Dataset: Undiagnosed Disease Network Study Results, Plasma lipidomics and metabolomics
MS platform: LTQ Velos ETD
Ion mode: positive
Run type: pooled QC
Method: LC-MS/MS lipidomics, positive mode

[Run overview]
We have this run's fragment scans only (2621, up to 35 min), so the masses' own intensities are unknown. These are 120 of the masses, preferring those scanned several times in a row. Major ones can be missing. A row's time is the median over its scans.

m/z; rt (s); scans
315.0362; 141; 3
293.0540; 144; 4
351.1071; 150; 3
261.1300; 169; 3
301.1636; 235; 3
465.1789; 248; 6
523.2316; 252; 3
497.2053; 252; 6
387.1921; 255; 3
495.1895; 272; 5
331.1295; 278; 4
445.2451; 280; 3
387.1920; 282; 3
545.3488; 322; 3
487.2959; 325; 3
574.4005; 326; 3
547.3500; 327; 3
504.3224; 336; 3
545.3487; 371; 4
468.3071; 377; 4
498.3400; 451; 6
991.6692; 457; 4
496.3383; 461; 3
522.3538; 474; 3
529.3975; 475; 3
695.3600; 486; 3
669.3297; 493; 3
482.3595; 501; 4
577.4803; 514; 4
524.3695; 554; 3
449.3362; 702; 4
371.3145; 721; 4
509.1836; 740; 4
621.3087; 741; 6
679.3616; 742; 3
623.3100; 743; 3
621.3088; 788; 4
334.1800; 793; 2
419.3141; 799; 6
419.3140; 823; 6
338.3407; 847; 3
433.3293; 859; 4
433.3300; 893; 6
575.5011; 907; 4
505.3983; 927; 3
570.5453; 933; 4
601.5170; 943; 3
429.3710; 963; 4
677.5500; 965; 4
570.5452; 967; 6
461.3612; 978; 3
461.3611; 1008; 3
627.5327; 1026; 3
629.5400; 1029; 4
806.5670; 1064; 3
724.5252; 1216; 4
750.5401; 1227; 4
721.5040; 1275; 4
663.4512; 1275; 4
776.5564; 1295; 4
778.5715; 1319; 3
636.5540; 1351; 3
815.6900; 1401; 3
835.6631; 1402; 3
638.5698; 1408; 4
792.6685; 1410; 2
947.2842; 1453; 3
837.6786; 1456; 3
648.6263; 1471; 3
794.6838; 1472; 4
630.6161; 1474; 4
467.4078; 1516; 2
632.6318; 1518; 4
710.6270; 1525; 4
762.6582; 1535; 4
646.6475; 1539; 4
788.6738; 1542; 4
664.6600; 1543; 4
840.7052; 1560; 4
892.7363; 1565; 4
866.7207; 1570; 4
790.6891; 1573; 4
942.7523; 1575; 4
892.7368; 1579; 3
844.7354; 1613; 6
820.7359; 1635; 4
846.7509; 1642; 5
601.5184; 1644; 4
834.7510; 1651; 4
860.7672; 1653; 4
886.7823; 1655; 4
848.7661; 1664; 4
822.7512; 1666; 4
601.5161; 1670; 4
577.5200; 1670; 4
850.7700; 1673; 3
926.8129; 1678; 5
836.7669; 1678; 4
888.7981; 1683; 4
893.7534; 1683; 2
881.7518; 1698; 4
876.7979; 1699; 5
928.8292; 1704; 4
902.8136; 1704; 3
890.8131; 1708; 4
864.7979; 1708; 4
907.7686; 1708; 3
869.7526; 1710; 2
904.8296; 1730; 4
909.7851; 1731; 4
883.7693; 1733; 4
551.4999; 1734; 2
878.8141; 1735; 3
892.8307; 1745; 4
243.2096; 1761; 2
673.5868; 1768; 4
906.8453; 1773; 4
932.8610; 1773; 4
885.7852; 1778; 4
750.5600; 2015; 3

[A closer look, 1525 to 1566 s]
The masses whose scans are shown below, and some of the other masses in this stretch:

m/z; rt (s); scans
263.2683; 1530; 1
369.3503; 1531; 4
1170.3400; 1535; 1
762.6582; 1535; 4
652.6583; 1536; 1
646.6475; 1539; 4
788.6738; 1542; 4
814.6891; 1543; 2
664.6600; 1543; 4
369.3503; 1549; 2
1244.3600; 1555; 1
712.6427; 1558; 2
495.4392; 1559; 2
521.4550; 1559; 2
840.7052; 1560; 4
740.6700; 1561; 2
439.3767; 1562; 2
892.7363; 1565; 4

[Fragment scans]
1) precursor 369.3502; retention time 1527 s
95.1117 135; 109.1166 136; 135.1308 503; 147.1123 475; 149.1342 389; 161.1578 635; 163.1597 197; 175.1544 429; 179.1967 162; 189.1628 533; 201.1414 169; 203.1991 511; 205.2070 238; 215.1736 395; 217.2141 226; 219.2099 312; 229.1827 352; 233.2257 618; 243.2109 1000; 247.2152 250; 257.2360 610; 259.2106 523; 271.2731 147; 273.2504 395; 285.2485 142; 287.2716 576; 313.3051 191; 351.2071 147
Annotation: Best ion formula, uncertain: C27H45+. Some main peaks are unassigned, so the spectrum may be mixed.

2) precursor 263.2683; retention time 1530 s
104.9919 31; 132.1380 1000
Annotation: Best ion formula, uncertain: C14H35N2O2+.
Annotated peaks: 132.1380: C7H18NO+

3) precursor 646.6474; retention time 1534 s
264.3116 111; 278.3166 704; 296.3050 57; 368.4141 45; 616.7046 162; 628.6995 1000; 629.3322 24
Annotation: Likely inorganic or metal-containing ion.

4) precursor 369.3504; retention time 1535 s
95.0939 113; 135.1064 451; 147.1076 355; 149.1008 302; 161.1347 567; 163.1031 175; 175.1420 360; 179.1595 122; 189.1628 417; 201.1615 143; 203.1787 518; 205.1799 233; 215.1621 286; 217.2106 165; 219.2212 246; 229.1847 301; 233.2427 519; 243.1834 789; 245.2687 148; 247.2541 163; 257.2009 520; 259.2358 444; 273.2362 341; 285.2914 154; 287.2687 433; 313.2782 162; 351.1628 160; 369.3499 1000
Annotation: The ion is C27H45+. A better scan would help confirm this. Some main peaks are unassigned, so the spectrum may be mixed.

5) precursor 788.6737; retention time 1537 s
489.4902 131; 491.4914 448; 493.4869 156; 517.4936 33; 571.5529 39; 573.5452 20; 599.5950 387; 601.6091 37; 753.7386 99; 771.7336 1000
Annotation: Best ion formula, uncertain: C49H90NO6+.

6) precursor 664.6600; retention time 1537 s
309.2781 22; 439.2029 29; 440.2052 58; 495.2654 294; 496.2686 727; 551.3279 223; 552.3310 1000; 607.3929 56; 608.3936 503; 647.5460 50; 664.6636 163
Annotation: Best ion formula, uncertain: C43H86NO3+. Some main peaks are unassigned, so the spectrum may be mixed.

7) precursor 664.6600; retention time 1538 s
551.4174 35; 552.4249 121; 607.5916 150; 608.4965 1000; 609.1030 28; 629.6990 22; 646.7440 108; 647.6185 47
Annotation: Best ion formula, uncertain: C43H86NO3+. A better scan would help confirm this. Some main peaks are unassigned, so the spectrum may be mixed.

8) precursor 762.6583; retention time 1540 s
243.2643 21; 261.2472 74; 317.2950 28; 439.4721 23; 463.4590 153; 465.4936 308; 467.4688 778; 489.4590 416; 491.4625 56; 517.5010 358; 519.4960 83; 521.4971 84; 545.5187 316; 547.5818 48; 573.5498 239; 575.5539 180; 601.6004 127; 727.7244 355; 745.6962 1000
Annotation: Best ion formula, uncertain: C47H88NO6+. A better scan would help confirm this.

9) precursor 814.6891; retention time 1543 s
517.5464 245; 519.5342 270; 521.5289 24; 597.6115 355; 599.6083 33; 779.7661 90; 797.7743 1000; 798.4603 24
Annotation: The ion is C51H92NO6+. A better scan would help confirm this. Some main peaks are unassigned, so the spectrum may be mixed.

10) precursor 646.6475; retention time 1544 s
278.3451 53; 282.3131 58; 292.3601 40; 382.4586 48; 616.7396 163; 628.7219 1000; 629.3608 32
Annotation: Likely inorganic or metal-containing ion.

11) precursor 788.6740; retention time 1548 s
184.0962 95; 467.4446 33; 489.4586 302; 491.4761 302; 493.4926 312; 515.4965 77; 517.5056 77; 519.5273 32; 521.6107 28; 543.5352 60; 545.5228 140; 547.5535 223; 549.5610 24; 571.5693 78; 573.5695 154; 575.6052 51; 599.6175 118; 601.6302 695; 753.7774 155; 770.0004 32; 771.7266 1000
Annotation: Best ion formula, uncertain: C49H90NO6+. A better scan would help confirm this. Some main peaks are unassigned, so the spectrum may be mixed.

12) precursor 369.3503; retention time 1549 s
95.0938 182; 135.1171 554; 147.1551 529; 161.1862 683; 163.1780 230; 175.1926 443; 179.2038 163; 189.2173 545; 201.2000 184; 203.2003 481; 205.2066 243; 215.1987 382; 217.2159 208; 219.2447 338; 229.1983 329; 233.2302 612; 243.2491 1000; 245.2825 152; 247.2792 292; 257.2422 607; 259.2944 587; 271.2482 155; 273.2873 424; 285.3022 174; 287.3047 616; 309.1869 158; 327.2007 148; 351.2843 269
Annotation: The ion is C27H45+. A better scan would help confirm this. Some main peaks are unassigned, so the spectrum may be mixed.

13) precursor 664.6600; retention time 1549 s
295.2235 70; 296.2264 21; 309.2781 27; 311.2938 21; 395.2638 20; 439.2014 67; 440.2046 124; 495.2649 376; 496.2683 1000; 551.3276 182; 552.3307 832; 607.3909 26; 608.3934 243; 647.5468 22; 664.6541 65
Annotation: Best ion formula, uncertain: C43H86NO3+. Some main peaks are unassigned, so the spectrum may be mixed.

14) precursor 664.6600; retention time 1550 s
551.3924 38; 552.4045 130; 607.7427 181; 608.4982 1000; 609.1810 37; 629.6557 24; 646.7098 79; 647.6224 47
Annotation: Best ion formula, uncertain: C43H86NO3+. A better scan would help confirm this. Some main peaks are unassigned, so the spectrum may be mixed.

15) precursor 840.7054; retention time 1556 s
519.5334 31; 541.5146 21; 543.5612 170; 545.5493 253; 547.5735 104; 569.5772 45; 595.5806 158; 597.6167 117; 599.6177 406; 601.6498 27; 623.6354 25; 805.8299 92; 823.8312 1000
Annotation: Best ion formula, uncertain: C53H94NO6+. A better scan would help confirm this.

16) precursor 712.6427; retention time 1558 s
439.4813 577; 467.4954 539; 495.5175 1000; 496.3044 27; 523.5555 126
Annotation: Best ion formula, uncertain: C43H86NO6+. A better scan would help confirm this.

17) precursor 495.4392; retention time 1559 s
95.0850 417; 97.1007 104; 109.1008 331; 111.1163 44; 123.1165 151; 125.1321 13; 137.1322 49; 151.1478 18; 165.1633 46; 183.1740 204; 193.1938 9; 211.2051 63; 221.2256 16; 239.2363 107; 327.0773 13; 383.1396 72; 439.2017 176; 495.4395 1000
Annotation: Best ion formula, uncertain: C31H59O4+.
Annotated peaks: 95.0850: C7H11+; 97.1007: C7H13+; 109.1008: C8H13+; 111.1163: C8H15+; 123.1165: C9H15+; 137.1322: C10H17+; 151.1478: C11H19+; 165.1633: C12H21+; 183.1740: C12H23O+; 211.2051: C14H27O+; 239.2363: C16H31O+; 495.4395: C31H59O4+ precursor

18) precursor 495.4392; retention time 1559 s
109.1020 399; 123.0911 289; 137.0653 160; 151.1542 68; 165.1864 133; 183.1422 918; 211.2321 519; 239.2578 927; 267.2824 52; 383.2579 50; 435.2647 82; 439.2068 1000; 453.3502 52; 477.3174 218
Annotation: The ion is C31H59O4+. A better scan would help confirm this.

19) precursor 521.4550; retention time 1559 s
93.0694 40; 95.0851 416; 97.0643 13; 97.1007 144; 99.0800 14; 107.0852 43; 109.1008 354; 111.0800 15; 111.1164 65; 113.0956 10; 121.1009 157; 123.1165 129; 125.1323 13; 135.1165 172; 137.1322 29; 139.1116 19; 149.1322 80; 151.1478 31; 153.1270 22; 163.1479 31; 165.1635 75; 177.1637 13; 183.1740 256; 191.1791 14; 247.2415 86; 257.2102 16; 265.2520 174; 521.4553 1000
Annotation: The ion is C33H61O4+.
Annotated peaks: 93.0694: C7H9+; 95.0851: C7H11+; 97.1007: C7H13+; 107.0852: C8H11+; 109.1008: C8H13+; 111.1164: C8H15+; 121.1009: C9H13+; 123.1165: C9H15+; 135.1165: C10H15+; 137.1322: C10H17+; 139.1116: C9H15O+; 149.1322: C11H17+; 151.1478: C11H19+; 153.1270: C10H17O+; 163.1479: C12H19+; 165.1635: C12H21+; 183.1740: C12H23O+; 247.2415: C18H31+; 265.2520: C18H33O+; 521.4553: C33H61O4+ precursor

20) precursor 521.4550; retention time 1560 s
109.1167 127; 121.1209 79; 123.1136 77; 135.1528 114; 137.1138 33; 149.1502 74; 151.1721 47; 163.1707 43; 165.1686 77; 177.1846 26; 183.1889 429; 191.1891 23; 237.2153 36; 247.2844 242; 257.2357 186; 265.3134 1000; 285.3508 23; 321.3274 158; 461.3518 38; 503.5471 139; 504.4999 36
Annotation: The ion is C33H61O4+. A better scan would help confirm this.

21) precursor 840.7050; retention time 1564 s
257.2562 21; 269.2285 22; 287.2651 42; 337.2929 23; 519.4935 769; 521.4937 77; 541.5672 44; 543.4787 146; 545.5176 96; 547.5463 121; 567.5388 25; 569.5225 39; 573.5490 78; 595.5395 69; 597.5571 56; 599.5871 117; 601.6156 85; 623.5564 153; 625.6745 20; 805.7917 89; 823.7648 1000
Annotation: Best ion formula, uncertain: C53H94NO6+. A better scan would help confirm this.

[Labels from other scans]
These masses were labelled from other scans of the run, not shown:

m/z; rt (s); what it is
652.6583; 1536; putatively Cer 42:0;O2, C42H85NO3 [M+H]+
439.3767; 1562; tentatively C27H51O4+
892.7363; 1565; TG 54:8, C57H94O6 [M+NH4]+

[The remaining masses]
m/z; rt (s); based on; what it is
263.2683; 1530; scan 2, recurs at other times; tentatively C14H35N2O2+ (perhaps background, or a peak's tail)
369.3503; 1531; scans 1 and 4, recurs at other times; tentatively C27H45+ (the spectrum may be mixed) (perhaps background, or a peak's tail)
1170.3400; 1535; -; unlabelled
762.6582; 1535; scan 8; tentatively C47H88NO6+
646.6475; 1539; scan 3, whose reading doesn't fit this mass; unlabelled
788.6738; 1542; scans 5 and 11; tentatively C49H90NO6+
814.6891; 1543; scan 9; probably C51H92NO6+ (the spectrum may be mixed)
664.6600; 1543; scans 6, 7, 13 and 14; tentatively C43H86NO3+ (the spectrum may be mixed)
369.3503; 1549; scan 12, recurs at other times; probably C27H45+ (the spectrum may be mixed) (perhaps background, or a peak's tail)
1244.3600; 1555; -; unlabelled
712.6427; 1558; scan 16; tentatively C43H86NO6+
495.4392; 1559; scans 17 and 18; tentatively C31H59O4+
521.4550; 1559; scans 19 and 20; C33H61O4+
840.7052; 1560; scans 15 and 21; tentatively C53H94NO6+
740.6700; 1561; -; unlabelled